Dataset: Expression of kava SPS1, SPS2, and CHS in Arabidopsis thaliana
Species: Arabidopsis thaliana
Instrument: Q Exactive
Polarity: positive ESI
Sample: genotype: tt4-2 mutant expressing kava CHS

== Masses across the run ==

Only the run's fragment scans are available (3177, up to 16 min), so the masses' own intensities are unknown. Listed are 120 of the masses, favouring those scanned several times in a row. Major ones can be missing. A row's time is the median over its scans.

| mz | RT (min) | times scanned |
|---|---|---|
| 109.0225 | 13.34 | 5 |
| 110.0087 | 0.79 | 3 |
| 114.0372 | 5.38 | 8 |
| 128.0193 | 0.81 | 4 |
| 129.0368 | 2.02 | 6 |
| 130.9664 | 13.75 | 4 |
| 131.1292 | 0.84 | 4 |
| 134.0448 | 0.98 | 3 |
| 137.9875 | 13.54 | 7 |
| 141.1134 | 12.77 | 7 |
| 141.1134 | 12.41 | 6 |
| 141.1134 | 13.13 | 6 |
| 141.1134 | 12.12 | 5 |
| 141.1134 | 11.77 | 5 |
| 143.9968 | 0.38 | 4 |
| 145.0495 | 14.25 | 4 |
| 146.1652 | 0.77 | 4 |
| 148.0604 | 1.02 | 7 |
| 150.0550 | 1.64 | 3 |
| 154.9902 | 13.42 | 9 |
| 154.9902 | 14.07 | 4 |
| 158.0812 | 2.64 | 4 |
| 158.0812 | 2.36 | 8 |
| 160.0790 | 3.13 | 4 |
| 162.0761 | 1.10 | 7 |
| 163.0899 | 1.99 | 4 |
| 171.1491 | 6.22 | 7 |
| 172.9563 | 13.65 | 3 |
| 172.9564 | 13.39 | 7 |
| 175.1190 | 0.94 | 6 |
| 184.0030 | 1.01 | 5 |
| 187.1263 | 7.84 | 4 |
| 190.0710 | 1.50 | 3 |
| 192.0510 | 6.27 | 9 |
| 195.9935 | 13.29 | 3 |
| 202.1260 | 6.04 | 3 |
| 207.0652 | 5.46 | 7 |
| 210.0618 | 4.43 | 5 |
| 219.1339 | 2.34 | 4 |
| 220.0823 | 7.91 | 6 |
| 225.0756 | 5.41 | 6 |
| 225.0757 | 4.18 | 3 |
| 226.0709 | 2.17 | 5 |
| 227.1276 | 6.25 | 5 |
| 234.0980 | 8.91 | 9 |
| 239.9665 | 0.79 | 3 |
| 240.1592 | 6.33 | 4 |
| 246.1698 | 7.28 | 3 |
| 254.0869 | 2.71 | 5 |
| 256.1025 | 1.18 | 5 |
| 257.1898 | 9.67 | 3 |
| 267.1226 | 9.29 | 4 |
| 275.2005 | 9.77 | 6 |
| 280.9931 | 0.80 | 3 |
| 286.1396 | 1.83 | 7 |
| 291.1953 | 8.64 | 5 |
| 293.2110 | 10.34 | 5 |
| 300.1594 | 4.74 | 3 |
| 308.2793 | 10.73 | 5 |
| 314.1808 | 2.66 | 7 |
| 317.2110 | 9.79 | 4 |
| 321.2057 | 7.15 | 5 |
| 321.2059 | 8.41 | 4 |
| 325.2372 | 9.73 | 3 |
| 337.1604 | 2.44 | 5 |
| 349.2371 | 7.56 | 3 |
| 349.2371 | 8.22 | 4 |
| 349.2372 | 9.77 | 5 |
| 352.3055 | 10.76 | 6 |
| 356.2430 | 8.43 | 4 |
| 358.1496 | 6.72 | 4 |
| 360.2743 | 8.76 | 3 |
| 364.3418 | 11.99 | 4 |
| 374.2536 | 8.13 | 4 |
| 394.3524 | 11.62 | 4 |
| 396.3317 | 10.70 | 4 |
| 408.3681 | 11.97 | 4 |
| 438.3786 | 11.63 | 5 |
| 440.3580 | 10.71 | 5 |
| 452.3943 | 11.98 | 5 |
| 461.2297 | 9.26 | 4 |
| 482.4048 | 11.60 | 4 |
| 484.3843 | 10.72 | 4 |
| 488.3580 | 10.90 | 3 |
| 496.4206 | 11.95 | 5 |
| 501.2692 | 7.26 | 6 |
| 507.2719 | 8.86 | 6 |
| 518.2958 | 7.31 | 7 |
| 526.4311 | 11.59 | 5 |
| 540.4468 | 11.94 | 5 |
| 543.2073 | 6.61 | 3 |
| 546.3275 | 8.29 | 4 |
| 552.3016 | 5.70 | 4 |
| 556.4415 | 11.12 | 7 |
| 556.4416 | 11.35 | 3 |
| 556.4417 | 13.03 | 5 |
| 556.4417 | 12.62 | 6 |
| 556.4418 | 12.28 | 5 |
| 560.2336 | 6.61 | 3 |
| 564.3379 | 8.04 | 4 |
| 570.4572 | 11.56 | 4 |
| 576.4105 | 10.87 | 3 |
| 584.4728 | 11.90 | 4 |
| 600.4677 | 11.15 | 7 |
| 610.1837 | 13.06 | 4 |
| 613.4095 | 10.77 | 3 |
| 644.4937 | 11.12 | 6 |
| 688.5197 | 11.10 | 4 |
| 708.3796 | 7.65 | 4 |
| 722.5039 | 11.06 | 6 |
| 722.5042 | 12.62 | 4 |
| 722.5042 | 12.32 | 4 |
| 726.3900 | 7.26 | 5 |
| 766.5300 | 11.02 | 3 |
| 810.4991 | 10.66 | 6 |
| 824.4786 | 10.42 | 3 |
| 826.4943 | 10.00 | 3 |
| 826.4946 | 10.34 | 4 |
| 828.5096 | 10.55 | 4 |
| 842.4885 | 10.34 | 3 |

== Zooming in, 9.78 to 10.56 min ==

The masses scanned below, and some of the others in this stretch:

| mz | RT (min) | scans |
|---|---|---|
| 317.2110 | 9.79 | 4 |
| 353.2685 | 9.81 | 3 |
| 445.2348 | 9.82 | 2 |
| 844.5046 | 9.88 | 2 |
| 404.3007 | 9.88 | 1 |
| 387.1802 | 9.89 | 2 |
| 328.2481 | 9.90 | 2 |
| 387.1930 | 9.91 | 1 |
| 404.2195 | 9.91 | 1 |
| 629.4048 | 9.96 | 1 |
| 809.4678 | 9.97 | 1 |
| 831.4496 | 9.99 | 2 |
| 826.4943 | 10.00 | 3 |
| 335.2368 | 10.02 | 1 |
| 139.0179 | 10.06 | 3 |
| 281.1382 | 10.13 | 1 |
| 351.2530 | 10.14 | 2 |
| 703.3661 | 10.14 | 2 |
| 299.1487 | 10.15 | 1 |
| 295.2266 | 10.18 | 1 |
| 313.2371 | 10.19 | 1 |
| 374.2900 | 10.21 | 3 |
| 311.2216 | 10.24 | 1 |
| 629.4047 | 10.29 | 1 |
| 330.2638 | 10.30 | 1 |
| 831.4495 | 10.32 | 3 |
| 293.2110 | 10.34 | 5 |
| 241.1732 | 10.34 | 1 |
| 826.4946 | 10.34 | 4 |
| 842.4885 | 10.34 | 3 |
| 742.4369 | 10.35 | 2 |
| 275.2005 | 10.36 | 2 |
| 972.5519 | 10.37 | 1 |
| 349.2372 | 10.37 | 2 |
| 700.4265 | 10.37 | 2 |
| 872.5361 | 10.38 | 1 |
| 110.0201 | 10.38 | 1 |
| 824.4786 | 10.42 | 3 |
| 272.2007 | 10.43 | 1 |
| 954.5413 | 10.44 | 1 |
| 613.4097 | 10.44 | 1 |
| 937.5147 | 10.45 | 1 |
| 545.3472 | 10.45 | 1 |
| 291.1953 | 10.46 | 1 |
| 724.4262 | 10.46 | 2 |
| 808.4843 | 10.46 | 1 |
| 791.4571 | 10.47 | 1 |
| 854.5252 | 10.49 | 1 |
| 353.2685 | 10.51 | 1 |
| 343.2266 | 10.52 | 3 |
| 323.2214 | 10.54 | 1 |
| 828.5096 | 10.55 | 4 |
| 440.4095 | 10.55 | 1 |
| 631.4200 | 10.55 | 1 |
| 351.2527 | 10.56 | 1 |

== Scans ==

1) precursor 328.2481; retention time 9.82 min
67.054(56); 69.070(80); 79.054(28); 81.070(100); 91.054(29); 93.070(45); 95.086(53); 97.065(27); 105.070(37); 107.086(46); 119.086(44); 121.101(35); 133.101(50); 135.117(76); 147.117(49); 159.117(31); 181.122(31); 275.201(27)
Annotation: Ion formula C18H34NO4+; adduct and structure open.
Peaks: 67.054 = C5H7+; 69.070 = C5H9+; 79.054 = C6H7+; 81.070 = C6H9+; 91.054 = C7H7+; 93.070 = C7H9+; 95.086 = C7H11+; 97.065 = C6H9O+; 105.070 = C8H9+; 107.086 = C8H11+; 119.086 = C9H11+; 121.101 = C9H13+; 133.101 = C10H13+; 135.117 = C10H15+ loss of C8H19NO4; 147.117 = C11H15+; 159.117 = C12H15+; 181.122 = C11H17O2+ loss of C7H17NO2; 275.201 = C18H27O2+ loss of 2 H2O + NH3

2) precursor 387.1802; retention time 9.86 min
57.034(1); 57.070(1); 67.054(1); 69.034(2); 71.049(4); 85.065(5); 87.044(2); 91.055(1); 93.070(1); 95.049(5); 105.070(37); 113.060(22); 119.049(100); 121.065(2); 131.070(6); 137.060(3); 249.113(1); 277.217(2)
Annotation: Ion formula C22H27O6+; adduct and structure open.
Peaks: 85.065 = C5H9O+; 95.049 = C6H7O+; 105.070 = C8H9+; 113.060 = C6H9O2+; 119.049 = C8H7O+; 131.070 = C6H11O3+

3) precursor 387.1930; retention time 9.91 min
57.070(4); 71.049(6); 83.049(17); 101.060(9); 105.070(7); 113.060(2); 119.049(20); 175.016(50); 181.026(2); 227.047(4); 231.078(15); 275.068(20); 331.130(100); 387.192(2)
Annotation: Ion formula C21H32KO4+; adduct and structure open. This ion alone may not settle the call.
Peaks: 57.070 = C4H9+; 71.049 = C4H7O+; 83.049 = C5H7O+; 101.060 = C5H9O2+; 105.070 = C8H9+; 119.049 = C8H7O+; 175.016 = C8H8KO2+; 231.078 = C12H16KO2+ loss of C9H16O2; 275.068 = C13H16KO4+ loss of C8H16; 331.130 = C17H24KO4+ loss of C4H8; 387.192 = C21H32KO4+ (precursor)

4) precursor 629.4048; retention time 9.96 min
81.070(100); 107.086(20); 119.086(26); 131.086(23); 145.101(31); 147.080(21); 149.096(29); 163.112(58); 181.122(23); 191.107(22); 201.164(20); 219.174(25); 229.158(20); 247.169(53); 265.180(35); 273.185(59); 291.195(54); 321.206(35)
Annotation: Ion formula C37H57O8+; adduct and structure open.
Peaks: 81.070 = C6H9+; 107.086 = C8H11+; 119.086 = C9H11+; 131.086 = C10H11+; 145.101 = C11H13+; 147.080 = C10H11O+; 149.096 = C10H13O+; 163.112 = C11H15O+; 181.122 = C11H17O2+; 191.107 = C12H15O2+; 201.164 = C15H21+; 219.174 = C15H23O+; 229.158 = C16H21O+; 247.169 = C16H23O2+; 265.180 = C16H25O3+; 273.185 = C18H25O2+; 291.195 = C18H27O3+; 321.206 = C19H29O4+

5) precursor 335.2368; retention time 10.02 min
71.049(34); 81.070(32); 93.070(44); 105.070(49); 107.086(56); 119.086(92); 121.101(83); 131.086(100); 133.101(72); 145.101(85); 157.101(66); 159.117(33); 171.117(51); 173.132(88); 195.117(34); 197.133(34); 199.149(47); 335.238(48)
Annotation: Ion formula probably C24H31O+.
Peaks: 71.049 = C4H7O+; 81.070 = C6H9+; 93.070 = C7H9+; 105.070 = C8H9+; 107.086 = C8H11+; 119.086 = C9H11+; 121.101 = C9H13+; 131.086 = C10H11+; 133.101 = C10H13+; 145.101 = C11H13+ loss of C13H18O; 157.101 = C12H13+ loss of C12H18O; 159.117 = C12H15+ loss of C12H16O; 171.117 = C13H15+ loss of C11H16O; 173.132 = C13H17+ loss of C11H14O; 195.117 = C15H15+ loss of C9H16O; 197.133 = C15H17+ loss of C9H14O; 199.149 = C15H19+ loss of C9H12O; 335.238 = C24H31O+ (precursor)

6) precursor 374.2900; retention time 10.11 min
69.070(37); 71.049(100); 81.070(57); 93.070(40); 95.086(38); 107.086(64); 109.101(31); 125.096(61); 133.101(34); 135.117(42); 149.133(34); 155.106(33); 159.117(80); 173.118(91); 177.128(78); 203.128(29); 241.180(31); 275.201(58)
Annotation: Ion formula C20H40NO5+; adduct and structure open.
Peaks: 69.070 = C5H9+; 71.049 = C4H7O+; 81.070 = C6H9+; 93.070 = C7H9+; 95.086 = C7H11+; 107.086 = C8H11+; 109.101 = C8H13+; 125.096 = C8H13O+; 133.101 = C10H13+; 135.117 = C10H15+; 149.133 = C11H17+; 155.106 = C9H15O2+; 159.117 = C12H15+; 173.118 = C9H17O3+; 177.128 = C12H17O+; 203.128 = C10H19O4+ loss of C10H21NO; 241.180 = C14H25O3+ loss of C6H15NO2; 275.201 = C18H27O2+

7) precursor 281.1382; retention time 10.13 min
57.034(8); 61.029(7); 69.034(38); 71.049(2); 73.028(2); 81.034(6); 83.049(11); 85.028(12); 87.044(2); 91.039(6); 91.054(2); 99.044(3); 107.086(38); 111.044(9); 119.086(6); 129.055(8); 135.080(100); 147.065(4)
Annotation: Ion formula C15H21O5+; adduct and structure open.
Peaks: 57.034 = C3H5O+; 61.029 = C2H5O2+; 69.034 = C4H5O+; 81.034 = C5H5O+; 83.049 = C5H7O+ loss of C10H14O4; 85.028 = C4H5O2+ loss of C11H16O3; 91.039 = C3H7O3+ loss of C12H14O2; 107.086 = C8H11+ loss of C7H10O5; 111.044 = C6H7O2+ loss of C9H14O3; 119.086 = C9H11+ loss of C6H10O5; 129.055 = C6H9O3+ loss of C9H12O2; 135.080 = C9H11O+ loss of C6H10O4; 147.065 = C6H11O4+ loss of C9H10O
Structure candidates for C15H22O6 [M+H-H2O]+, most likely first: 0.27 Cc1ccc(C2OC(CO)C(O)C(C(O)CO)O2)cc1C; 0.09 Cc1ccc(C2OCC(O)C(C(O)C(O)CO)O2)cc1C; 0.07 Cc1ccc(C2OCC(O)C(C(O)C(O)CO)O2)c(C)c1; 0.57 not listed

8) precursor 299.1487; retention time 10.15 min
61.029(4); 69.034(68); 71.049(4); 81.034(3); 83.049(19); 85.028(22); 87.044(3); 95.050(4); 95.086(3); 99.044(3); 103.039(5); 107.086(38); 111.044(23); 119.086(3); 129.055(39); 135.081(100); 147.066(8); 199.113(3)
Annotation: C15H23O6+; most likely C15H22O6 as [M+H]+. No structure assigned.
Peaks: 69.034 = C4H5O+; 83.049 = C5H7O+; 85.028 = C4H5O2+; 103.039 = C4H7O3+ loss of C11H16O3; 107.086 = C8H11+ loss of C7H12O6; 111.044 = C6H7O2+ loss of C9H16O4; 129.055 = C6H9O3+ loss of C9H14O3; 135.081 = C9H11O+ loss of C6H12O5; 147.066 = C6H11O4+ loss of C9H12O2
Structure candidates for C15H22O6 [M+H]+, most likely first: 0.14 Cc1ccc(C2OCC(O)C(C(O)C(O)CO)O2)cc1C; 0.11 Cc1ccc(C2OC(CO)C(O)C(C(O)CO)O2)cc1C; 0.05 Cc1ccc(C2OCC(O)C(C(O)C(O)CO)O2)c(C)c1; 0.70 not listed

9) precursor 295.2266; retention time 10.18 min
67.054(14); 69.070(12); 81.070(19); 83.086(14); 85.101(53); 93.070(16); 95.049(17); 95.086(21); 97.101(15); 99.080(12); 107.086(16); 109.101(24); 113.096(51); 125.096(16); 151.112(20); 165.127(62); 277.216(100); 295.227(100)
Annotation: Ion formula C18H31O3+; adduct and structure open.
Peaks: 67.054 = C5H7+; 69.070 = C5H9+; 81.070 = C6H9+; 83.086 = C6H11+; 85.101 = C6H13+; 93.070 = C7H9+; 95.049 = C6H7O+; 95.086 = C7H11+; 97.101 = C7H13+ loss of C11H18O3; 99.080 = C6H11O+ loss of C12H20O2; 107.086 = C8H11+ loss of C10H20O3; 109.101 = C8H13+ loss of C10H18O3; 113.096 = C7H13O+ loss of C11H18O2; 125.096 = C8H13O+ loss of C10H18O2; 151.112 = C10H15O+ loss of C8H16O2; 165.127 = C11H17O+ loss of C7H14O2; 277.216 = C18H29O2+ loss of H2O; 295.227 = C18H31O3+ (precursor)

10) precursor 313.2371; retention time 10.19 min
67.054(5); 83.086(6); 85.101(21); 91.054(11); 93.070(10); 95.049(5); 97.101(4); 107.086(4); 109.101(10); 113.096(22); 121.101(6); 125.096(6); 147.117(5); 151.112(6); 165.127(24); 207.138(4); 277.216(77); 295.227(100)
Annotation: C18H33O4+; most likely C18H32O4 as [M+H]+. No structure assigned.
Peaks: 67.054 = C5H7+; 83.086 = C6H11+; 85.101 = C6H13+; 91.054 = C7H7+; 93.070 = C7H9+; 95.049 = C6H7O+; 97.101 = C7H13+; 107.086 = C8H11+; 109.101 = C8H13+; 113.096 = C7H13O+; 121.101 = C9H13+ loss of C9H20O4; 125.096 = C8H13O+ loss of C10H20O3; 147.117 = C11H15+; 151.112 = C10H15O+ loss of C8H18O3; 165.127 = C11H17O+ loss of C7H16O3; 277.216 = C18H29O2+ loss of 2 H2O; 295.227 = C18H31O3+ loss of H2O

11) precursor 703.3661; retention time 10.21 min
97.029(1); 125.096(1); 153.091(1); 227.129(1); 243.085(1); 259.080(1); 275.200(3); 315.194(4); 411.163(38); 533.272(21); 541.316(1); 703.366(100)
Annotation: Ion formula probably C36H56NaO12+.
Peaks: 275.200 = C18H27O2+; 411.163 = C18H28NaO9+; 533.272 = C27H42NaO9+ loss of C9H14O3; 703.366 = C36H56NaO12+ (precursor)

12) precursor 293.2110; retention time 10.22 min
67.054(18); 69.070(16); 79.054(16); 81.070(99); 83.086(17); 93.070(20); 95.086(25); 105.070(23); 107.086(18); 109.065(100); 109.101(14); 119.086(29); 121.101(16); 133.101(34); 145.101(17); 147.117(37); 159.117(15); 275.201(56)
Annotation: Ion formula C18H29O3+; adduct and structure open. Likely class: Fatty Acyls.
Peaks: 67.054 = C5H7+; 69.070 = C5H9+; 79.054 = C6H7+; 81.070 = C6H9+; 83.086 = C6H11+; 93.070 = C7H9+; 95.086 = C7H11+ loss of C11H18O3; 105.070 = C8H9+ loss of C10H20O3; 107.086 = C8H11+ loss of C10H18O3; 109.065 = C7H9O+ loss of C11H20O2; 109.101 = C8H13+ loss of C10H16O3; 119.086 = C9H11+ loss of C9H18O3; 121.101 = C9H13+ loss of C9H16O3; 133.101 = C10H13+ loss of C8H16O3; 145.101 = C11H13+ loss of C7H16O3; 147.117 = C11H15+ loss of C7H14O3; 159.117 = C12H15+ loss of C6H14O3; 275.201 = C18H27O2+ loss of H2O

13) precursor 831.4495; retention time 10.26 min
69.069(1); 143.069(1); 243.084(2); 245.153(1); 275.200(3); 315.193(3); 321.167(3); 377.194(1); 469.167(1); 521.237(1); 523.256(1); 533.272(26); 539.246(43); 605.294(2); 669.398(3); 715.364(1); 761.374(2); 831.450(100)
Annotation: C43H68NaO14+; most likely C43H68O14 as [M+Na]+. No structure assigned.
Peaks: 243.084 = C9H16NaO6+; 275.200 = C18H27O2+; 315.193 = C18H28NaO3+; 321.167 = C16H26NaO5+; 533.272 = C27H42NaO9+; 539.246 = C25H40NaO11+; 605.294 = C30H46NaO11+; 669.398 = C37H58NaO9+ loss of C6H10O5; 761.374 = C38H58NaO14+ loss of C5H10; 831.450 = C43H68NaO14+ (precursor)

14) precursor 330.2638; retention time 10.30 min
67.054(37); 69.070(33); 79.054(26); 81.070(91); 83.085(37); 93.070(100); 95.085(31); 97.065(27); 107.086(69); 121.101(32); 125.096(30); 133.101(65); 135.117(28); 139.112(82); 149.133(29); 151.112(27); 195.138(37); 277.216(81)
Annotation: C18H36NO4+; most likely C18H32O4 as [M+NH4]+. No structure assigned.
Peaks: 67.054 = C5H7+; 69.070 = C5H9+; 79.054 = C6H7+; 81.070 = C6H9+; 83.085 = C6H11+; 93.070 = C7H9+; 95.085 = C7H11+; 97.065 = C6H9O+; 107.086 = C8H11+; 121.101 = C9H13+; 125.096 = C8H13O+; 133.101 = C10H13+; 135.117 = C10H15+; 139.112 = C9H15O+ loss of C9H21NO3; 149.133 = C11H17+; 151.112 = C10H15O+; 277.216 = C18H29O2+ loss of 2 H2O + NH3

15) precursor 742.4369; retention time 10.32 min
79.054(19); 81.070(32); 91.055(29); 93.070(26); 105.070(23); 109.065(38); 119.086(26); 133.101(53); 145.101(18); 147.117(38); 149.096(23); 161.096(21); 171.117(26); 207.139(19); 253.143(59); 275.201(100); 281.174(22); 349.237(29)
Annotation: C38H64NO13+; most likely C38H60O13 as [M+NH4]+. No structure assigned.
Peaks: 79.054 = C6H7+; 81.070 = C6H9+; 91.055 = C7H7+; 93.070 = C7H9+; 105.070 = C8H9+; 109.065 = C7H9O+; 119.086 = C9H11+; 133.101 = C10H13+; 145.101 = C11H13+; 147.117 = C11H15+; 149.096 = C10H13O+; 161.096 = C11H13O+; 171.117 = C13H15+; 207.139 = C13H19O2+; 253.143 = C14H21O4+; 275.201 = C18H27O2+; 281.174 = C16H25O4+; 349.237 = C21H33O4+

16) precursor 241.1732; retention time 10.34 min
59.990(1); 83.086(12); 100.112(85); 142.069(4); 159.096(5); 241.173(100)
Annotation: [M+H]+ of N,N'-Dicyclohexylthiourea (C13H24N2S); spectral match. S=C(NC1CCCCC1)NC1CCCCC1 No standard was run, so an isomer is possible.
Peaks: 59.990 = CH2NS+ loss of C12H23N; 83.086 = C6H11+ (*C1CCCCC1); 100.112 = C6H14N+ (*NC1CCCCC1); 142.069 = C7H12NS+ (*C(=S)NC1CCCCC1); 159.096 = C7H15N2S+ (*NC(=S)NC1CCCCC1); 241.173 = C13H25N2S+ (precursor)

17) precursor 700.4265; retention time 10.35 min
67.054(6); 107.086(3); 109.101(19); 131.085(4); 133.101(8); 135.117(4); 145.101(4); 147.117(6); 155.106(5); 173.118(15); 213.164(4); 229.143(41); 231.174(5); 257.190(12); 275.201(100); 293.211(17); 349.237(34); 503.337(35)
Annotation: C36H62NO12+; most likely C36H58O12 as [M+NH4]+. No structure assigned.
Peaks: 67.054 = C5H7+; 109.101 = C8H13+; 133.101 = C10H13+; 135.117 = C10H15+; 145.101 = C11H13+; 147.117 = C11H15+; 155.106 = C9H15O2+; 173.118 = C9H17O3+; 213.164 = C16H21+; 229.143 = C12H21O4+; 231.174 = C16H23O+; 257.190 = C18H25O+; 275.201 = C18H27O2+; 293.211 = C18H29O3+; 349.237 = C21H33O4+; 503.337 = C30H47O6+ loss of C6H15NO6

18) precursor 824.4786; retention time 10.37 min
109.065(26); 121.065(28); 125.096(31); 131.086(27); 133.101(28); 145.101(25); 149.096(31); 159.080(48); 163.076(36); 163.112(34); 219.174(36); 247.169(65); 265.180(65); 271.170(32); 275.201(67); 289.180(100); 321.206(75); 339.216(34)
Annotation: C43H70NO14+; most likely C43H66O14 as [M+NH4]+. No structure assigned.
Peaks: 109.065 = C7H9O+; 121.065 = C8H9O+; 125.096 = C8H13O+; 131.086 = C10H11+; 133.101 = C10H13+; 145.101 = C11H13+; 149.096 = C10H13O+; 159.080 = C11H11O+; 163.076 = C10H11O2+; 163.112 = C11H15O+; 219.174 = C15H23O+; 247.169 = C16H23O2+; 265.180 = C16H25O3+; 271.170 = C18H23O2+; 275.201 = C18H27O2+; 289.180 = C18H25O3+; 321.206 = C19H29O4+; 339.216 = C19H31O5+

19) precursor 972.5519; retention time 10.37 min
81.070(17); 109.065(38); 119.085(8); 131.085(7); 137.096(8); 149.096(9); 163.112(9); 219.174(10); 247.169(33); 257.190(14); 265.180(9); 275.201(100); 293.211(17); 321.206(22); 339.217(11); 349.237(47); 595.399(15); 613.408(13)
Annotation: C49H82NO18+; most likely C49H78O18 as [M+NH4]+. No structure assigned.
Peaks: 81.070 = C6H9+; 109.065 = C7H9O+; 119.085 = C9H11+; 131.085 = C10H11+; 137.096 = C9H13O+; 149.096 = C10H13O+; 163.112 = C11H15O+; 219.174 = C15H23O+; 247.169 = C16H23O2+; 257.190 = C18H25O+; 265.180 = C16H25O3+; 275.201 = C18H27O2+; 293.211 = C18H29O3+; 321.206 = C19H29O4+; 339.217 = C19H31O5+; 349.237 = C21H33O4+; 595.399 = C37H55O6+

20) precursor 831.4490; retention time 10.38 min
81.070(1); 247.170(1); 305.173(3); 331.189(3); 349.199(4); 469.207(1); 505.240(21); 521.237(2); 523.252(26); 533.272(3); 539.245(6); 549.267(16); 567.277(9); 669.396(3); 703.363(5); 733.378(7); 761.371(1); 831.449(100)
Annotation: C43H68NaO14+; most likely C43H68O14 as [M+Na]+. No structure assigned.
Peaks: 81.070 = C6H9+; 247.170 = C16H23O2+; 305.173 = C16H26NaO4+; 331.189 = C18H28NaO4+; 349.199 = C18H30NaO5+; 505.240 = C25H38NaO9+; 523.252 = C25H40NaO10+; 533.272 = C27H42NaO9+; 539.245 = C25H40NaO11+; 549.267 = C27H42NaO10+; 567.277 = C27H44NaO11+; 669.396 = C37H58NaO9+ loss of C6H10O5; 761.371 = C38H58NaO14+ loss of C5H10; 831.449 = C43H68NaO14+ (precursor)

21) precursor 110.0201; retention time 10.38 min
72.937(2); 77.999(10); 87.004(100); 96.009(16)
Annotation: Likely inorganic or metal-containing ion.

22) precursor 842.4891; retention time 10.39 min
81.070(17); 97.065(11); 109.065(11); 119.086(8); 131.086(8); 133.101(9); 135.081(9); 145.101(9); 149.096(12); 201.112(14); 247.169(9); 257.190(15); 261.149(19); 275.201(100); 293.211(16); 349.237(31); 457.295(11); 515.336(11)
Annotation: Ion formula probably C43H72NO15+.
Peaks: 81.070 = C6H9+; 97.065 = C6H9O+; 109.065 = C7H9O+; 119.086 = C9H11+; 131.086 = C10H11+; 133.101 = C10H13+; 135.081 = C9H11O+; 145.101 = C11H13+; 149.096 = C10H13O+; 201.112 = C10H17O4+; 247.169 = C16H23O2+; 257.190 = C18H25O+; 261.149 = C16H21O3+; 275.201 = C18H27O2+; 293.211 = C18H29O3+; 349.237 = C21H33O4+; 457.295 = C28H41O5+; 515.336 = C31H47O6+

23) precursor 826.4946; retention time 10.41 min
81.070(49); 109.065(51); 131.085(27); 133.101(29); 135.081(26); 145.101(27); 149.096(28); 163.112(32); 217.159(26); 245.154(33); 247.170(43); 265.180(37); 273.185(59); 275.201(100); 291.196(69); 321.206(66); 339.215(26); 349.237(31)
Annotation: Elutes with scan 13, and the two masses fit one molecule, C43H68O14, as [M+Na]+ there and [M+NH4]+ here. That would make the ion C43H72NO14+.
Peaks: 81.070 = C6H9+; 109.065 = C7H9O+; 131.085 = C10H11+; 133.101 = C10H13+; 135.081 = C9H11O+; 145.101 = C11H13+; 149.096 = C10H13O+; 163.112 = C11H15O+; 217.159 = C15H21O+; 245.154 = C16H21O2+; 247.170 = C16H23O2+; 265.180 = C16H25O3+; 273.185 = C18H25O2+; 275.201 = C18H27O2+; 291.196 = C18H27O3+; 321.206 = C19H29O4+; 349.237 = C21H33O4+

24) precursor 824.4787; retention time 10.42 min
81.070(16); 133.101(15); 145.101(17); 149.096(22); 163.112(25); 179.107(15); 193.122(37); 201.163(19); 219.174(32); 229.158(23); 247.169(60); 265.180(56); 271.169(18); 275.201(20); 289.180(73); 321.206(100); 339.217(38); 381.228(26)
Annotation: C43H70NO14+; most likely C43H66O14 as [M+NH4]+. No structure assigned.
Peaks: 81.070 = C6H9+; 133.101 = C10H13+; 145.101 = C11H13+; 149.096 = C10H13O+; 163.112 = C11H15O+; 179.107 = C11H15O2+; 193.122 = C12H17O2+; 201.163 = C15H21+; 219.174 = C15H23O+; 229.158 = C16H21O+; 247.169 = C16H23O2+; 265.180 = C16H25O3+; 271.169 = C18H23O2+; 275.201 = C18H27O2+; 289.180 = C18H25O3+; 321.206 = C19H29O4+; 339.217 = C19H31O5+; 381.228 = C21H33O6+

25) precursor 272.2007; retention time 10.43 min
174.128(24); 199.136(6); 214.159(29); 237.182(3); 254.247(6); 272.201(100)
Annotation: C18H26NO+; most likely C18H25NO as [M+H]+. No structure assigned.
Peaks: 174.128 = C12H16N+ loss of C6H10O; 199.136 = C14H17N+•; 214.159 = C15H20N+ loss of C3H6O; 272.201 = C18H26NO+ (precursor)

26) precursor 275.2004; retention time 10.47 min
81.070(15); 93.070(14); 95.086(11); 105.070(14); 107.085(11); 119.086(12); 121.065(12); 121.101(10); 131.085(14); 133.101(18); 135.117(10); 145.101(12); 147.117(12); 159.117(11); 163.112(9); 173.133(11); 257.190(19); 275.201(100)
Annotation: Ion formula C18H27O2+; adduct and structure open. May be an in-source fragment.
Peaks: 81.070 = C6H9+ loss of C12H18O2; 93.070 = C7H9+ loss of C11H18O2; 95.086 = C7H11+ loss of C11H16O2; 105.070 = C8H9+ loss of C10H18O2; 107.085 = C8H11+ loss of C10H16O2; 119.086 = C9H11+ loss of C9H16O2; 121.065 = C8H9O+ loss of C10H18O; 121.101 = C9H13+ loss of C9H14O2; 131.085 = C10H11+ loss of C8H16O2; 133.101 = C10H13+ loss of C8H14O2; 135.117 = C10H15+ loss of C8H12O2; 145.101 = C11H13+ loss of C7H14O2; 147.117 = C11H15+ loss of C7H12O2; 159.117 = C12H15+ loss of C6H12O2; 163.112 = C11H15O+ loss of C7H12O; 173.133 = C13H17+ loss of C5H10O2; 257.190 = C18H25O+ loss of H2O; 275.201 = C18H27O2+ (precursor)

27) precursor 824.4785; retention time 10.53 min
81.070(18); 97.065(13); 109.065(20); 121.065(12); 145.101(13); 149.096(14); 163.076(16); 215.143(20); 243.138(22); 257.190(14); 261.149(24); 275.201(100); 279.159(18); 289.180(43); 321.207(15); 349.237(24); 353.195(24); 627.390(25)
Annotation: C43H70NO14+; most likely C43H66O14 as [M+NH4]+. No structure assigned.
Peaks: 81.070 = C6H9+; 97.065 = C6H9O+; 109.065 = C7H9O+; 121.065 = C8H9O+; 145.101 = C11H13+; 149.096 = C10H13O+; 163.076 = C10H11O2+; 215.143 = C15H19O+; 243.138 = C16H19O2+; 257.190 = C18H25O+; 261.149 = C16H21O3+; 275.201 = C18H27O2+; 279.159 = C16H23O4+; 289.180 = C18H25O3+; 321.207 = C19H29O4+; 349.237 = C21H33O4+; 353.195 = C19H29O6+; 627.390 = C37H55O8+ loss of C6H15NO6

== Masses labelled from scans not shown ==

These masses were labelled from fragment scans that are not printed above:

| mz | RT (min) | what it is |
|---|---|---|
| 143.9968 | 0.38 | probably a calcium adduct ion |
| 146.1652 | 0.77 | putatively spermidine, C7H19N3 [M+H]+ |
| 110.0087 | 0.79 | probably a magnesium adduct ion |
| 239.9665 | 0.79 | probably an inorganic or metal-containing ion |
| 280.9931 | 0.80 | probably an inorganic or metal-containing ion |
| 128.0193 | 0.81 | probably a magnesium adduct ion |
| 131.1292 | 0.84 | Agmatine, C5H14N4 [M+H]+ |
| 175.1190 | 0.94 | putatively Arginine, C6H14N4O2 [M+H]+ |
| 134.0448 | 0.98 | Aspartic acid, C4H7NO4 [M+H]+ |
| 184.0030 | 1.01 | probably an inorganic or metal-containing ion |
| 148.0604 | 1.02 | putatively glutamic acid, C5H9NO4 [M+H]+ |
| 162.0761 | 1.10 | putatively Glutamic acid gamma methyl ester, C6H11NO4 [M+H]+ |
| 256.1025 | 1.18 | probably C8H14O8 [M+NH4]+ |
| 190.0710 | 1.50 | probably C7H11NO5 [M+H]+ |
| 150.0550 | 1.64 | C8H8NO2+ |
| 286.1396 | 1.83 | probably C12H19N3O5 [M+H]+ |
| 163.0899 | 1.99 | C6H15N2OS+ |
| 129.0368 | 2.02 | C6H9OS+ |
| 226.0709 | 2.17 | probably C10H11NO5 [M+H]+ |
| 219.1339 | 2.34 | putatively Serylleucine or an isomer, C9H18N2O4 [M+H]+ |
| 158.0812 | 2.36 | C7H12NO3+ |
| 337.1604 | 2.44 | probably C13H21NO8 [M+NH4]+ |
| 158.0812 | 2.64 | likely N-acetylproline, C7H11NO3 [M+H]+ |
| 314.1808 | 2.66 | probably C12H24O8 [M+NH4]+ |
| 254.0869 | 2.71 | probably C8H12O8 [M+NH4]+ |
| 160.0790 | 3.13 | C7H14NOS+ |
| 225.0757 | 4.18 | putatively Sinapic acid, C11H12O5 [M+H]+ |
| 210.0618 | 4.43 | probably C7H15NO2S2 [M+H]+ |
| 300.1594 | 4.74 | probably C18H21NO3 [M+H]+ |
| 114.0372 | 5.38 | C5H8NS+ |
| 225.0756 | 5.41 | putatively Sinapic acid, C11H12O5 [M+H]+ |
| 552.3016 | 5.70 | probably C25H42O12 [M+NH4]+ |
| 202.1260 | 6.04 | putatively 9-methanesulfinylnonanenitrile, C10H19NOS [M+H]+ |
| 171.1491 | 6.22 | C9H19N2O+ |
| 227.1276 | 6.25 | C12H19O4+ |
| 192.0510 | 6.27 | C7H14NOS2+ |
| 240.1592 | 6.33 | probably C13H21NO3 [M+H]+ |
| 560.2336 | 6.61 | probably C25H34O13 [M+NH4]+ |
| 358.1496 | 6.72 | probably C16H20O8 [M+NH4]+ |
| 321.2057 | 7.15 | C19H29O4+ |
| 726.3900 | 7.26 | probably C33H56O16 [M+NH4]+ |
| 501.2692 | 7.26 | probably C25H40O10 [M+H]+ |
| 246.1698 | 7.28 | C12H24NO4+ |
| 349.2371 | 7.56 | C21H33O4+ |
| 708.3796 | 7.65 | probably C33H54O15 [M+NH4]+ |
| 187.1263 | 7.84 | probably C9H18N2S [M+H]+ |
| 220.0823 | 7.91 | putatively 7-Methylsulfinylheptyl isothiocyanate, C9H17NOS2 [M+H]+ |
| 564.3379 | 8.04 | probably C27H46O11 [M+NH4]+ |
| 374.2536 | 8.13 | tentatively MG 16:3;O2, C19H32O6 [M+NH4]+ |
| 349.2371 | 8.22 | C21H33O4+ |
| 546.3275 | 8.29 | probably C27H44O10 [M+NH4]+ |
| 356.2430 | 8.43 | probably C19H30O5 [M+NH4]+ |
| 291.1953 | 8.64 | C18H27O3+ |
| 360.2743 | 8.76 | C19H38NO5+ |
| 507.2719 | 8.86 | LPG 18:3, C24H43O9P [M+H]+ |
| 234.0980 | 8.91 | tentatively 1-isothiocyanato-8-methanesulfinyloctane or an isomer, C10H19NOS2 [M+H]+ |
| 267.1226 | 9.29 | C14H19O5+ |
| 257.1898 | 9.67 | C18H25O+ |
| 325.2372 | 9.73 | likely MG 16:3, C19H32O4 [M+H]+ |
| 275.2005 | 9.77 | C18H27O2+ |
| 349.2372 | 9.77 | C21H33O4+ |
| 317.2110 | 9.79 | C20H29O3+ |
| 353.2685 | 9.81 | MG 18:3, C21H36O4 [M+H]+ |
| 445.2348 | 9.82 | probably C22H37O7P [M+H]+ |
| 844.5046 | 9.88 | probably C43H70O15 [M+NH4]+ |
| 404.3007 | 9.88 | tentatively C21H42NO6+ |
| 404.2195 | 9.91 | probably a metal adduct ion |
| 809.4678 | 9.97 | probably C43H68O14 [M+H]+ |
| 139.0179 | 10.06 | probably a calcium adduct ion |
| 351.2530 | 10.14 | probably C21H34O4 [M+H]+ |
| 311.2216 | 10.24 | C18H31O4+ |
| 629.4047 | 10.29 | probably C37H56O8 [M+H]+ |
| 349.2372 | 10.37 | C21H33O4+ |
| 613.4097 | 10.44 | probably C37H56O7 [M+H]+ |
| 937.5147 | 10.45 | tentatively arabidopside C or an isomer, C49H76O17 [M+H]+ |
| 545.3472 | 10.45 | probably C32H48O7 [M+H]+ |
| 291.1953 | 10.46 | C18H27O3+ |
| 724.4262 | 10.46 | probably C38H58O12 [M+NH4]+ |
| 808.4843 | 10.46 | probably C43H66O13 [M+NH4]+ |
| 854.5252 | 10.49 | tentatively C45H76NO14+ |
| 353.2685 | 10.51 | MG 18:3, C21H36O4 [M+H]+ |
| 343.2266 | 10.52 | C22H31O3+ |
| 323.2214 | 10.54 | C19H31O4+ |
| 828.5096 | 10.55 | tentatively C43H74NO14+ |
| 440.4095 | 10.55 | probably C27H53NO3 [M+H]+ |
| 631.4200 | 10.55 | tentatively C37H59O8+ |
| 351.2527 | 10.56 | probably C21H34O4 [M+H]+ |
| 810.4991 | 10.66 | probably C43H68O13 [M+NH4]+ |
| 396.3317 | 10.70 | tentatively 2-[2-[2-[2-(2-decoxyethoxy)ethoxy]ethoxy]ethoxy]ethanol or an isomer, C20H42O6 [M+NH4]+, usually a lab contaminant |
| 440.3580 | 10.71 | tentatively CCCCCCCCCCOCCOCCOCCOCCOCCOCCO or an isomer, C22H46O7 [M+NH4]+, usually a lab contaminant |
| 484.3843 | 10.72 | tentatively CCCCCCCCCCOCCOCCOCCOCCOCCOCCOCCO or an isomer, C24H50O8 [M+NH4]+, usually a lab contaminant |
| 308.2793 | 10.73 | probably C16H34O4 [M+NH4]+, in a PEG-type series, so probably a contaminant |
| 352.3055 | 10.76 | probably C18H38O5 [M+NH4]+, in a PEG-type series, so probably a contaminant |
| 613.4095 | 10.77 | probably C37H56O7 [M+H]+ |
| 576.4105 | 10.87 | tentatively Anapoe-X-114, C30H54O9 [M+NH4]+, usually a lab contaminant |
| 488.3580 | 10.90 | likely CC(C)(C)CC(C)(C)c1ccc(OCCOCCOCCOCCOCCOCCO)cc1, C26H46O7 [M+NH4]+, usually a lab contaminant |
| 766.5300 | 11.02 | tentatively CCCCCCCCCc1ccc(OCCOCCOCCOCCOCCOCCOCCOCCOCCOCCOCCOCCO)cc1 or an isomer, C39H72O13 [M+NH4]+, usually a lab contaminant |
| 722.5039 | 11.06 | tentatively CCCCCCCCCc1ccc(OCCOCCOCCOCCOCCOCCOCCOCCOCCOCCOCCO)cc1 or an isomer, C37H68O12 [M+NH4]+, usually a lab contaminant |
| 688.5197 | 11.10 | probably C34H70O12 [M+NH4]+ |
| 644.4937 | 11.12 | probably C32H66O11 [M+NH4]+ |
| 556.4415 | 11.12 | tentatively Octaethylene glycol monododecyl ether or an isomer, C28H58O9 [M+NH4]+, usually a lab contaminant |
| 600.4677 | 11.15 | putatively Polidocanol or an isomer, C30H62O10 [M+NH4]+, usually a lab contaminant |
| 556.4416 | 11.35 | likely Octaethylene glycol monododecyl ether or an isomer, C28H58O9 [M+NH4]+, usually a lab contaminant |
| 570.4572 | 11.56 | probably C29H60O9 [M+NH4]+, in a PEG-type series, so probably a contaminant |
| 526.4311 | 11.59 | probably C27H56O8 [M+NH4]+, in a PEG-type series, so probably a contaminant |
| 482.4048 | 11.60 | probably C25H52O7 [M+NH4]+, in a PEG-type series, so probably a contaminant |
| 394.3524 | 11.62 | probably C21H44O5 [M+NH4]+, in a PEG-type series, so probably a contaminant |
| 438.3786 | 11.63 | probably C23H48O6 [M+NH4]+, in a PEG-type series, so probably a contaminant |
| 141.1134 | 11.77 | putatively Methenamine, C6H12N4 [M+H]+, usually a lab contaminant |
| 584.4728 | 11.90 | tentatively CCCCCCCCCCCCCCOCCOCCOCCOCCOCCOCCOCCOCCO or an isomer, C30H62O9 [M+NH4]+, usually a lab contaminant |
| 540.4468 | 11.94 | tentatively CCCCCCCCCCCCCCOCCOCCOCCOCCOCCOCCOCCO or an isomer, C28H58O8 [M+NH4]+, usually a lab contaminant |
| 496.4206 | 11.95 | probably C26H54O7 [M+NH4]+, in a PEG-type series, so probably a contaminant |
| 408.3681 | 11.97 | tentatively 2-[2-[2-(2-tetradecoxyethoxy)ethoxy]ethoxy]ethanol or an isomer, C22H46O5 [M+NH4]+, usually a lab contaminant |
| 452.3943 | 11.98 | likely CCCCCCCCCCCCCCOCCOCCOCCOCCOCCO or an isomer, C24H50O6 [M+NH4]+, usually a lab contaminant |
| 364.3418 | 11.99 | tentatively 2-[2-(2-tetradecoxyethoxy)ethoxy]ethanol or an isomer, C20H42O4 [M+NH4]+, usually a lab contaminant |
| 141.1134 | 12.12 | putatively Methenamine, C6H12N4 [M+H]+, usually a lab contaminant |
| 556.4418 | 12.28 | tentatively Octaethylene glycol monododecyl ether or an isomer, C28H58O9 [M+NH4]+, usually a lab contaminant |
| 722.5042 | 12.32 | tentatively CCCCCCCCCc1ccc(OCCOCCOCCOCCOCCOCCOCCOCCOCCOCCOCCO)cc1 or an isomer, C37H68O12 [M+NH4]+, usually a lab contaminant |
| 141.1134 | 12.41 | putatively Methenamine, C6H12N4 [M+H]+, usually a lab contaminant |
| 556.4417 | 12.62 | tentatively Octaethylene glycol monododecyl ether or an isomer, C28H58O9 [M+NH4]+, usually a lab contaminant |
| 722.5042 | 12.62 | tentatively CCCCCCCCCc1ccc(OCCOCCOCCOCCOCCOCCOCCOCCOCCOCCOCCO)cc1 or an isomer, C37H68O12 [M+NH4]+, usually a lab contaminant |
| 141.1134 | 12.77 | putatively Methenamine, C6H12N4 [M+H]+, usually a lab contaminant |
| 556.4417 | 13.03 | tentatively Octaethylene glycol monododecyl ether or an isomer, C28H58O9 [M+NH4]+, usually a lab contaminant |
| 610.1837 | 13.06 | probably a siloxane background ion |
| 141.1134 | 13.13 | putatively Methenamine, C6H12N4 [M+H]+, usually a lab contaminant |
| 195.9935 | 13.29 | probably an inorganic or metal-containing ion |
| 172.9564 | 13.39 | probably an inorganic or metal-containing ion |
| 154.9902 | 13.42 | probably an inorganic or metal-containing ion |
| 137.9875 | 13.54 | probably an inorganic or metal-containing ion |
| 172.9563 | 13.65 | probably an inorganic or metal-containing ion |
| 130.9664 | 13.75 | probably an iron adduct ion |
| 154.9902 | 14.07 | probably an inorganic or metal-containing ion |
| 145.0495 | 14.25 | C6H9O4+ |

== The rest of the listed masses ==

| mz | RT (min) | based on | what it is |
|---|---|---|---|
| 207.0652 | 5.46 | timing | probably [M+H-H2O]+ of the molecule that gives 225.0756 (putatively Sinapic acid) |
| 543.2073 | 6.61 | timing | probably [M+H]+ of the molecule that gives 560.2336 (C25H34O13) |
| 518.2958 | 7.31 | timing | probably [M+NH4]+ of the molecule that gives 501.2692 (C25H40O10) |
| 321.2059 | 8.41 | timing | probably [M+H-H2O]+ of the molecule that gives 356.2430 (C19H30O5) |
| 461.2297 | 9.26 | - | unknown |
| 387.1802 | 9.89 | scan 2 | C22H27O6+ |
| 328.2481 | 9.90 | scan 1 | C18H34NO4+ |
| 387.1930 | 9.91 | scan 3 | probably C21H32KO4+ |
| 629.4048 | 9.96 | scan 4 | C37H57O8+ |
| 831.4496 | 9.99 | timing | probably [M+Na]+ of the molecule that gives 809.4678 (C43H68O14) |
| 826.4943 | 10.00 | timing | probably [M+NH4]+ of the molecule that gives 809.4678 (C43H68O14) |
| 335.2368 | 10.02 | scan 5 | tentatively C24H31O+ |
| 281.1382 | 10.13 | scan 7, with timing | probably [M+H-H2O]+ of the molecule that gives 299.1487 (C15H22O6) |
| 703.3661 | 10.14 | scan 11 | tentatively C36H56NaO12+ |
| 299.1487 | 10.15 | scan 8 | probably C15H22O6 [M+H]+ |
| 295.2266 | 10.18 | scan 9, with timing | probably [M+H-H2O]+ of the molecule that gives 313.2371 (C18H32O4) |
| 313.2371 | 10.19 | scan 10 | probably C18H32O4 [M+H]+ |
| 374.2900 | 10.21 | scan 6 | C20H40NO5+ |
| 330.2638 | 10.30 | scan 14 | probably C18H32O4 [M+NH4]+ |
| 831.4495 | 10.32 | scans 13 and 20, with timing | probably [M+Na]+ of the molecule that gives 826.4946 (C43H68O14) |
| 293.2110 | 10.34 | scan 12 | C18H29O3+ |
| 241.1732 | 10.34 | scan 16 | putatively N,N'-Dicyclohexylthiourea, C13H24N2S [M+H]+, usually a lab contaminant |
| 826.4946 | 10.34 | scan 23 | probably C43H68O14 [M+NH4]+ |
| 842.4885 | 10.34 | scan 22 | tentatively C43H72NO15+ |
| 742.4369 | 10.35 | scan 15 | probably C38H60O13 [M+NH4]+ |
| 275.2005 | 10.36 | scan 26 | C18H27O2+ |
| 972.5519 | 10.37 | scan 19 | probably C49H78O18 [M+NH4]+ |
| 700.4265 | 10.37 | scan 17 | probably C36H58O12 [M+NH4]+ |
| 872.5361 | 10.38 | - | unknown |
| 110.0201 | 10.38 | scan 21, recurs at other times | probably an inorganic or metal-containing ion (perhaps background, or a peak's tail) |
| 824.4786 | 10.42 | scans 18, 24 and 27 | probably C43H66O14 [M+NH4]+ |
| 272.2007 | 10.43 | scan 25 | probably C18H25NO [M+H]+ |
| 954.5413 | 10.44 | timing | probably [M+NH4]+ of the molecule that gives 937.5147 (tentatively arabidopside C or an isomer) |
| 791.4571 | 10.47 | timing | probably [M+H]+ of the molecule that gives 808.4843 (C43H66O13) |
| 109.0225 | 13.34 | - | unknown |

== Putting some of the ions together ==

- At 5.41 min, 2 masses probably come from one molecule, putatively Sinapic acid (C11H12O5): 225.0756 [M+H]+ and 207.0652 [M+H-H2O]+.
- At 6.61 min, 2 masses probably come from one molecule, C25H34O13: 560.2336 [M+NH4]+ and 543.2073 [M+H]+.
- At 7.26 min, 2 masses probably come from one molecule, C25H40O10: 501.2692 [M+H]+ and 518.2958 [M+NH4]+.
- At 8.43 min, 2 masses probably come from one molecule, C19H30O5: 356.2430 [M+NH4]+ and 321.2059 [M+H-H2O]+.
- At 9.97 min, 3 masses probably come from one molecule, C43H68O14: 809.4678 [M+H]+, 831.4496 [M+Na]+ and 826.4943 [M+NH4]+.
- At 10.15 min, 2 masses probably come from one molecule, C15H22O6: 299.1487 [M+H]+ and 281.1382 [M+H-H2O]+.
- At 10.19 min, 2 masses probably come from one molecule, C18H32O4: 313.2371 [M+H]+ and 295.2266 [M+H-H2O]+.
- At 10.34 min, 2 masses probably come from one molecule, C43H68O14: 826.4946 [M+NH4]+ and 831.4495 [M+Na]+.
- At 10.45 min, 2 masses probably come from one molecule, tentatively arabidopside C or an isomer (C49H76O17): 937.5147 [M+H]+ and 954.5413 [M+NH4]+.
- At 10.46 min, 2 masses probably come from one molecule, C43H66O13: 808.4843 [M+NH4]+ and 791.4571 [M+H]+.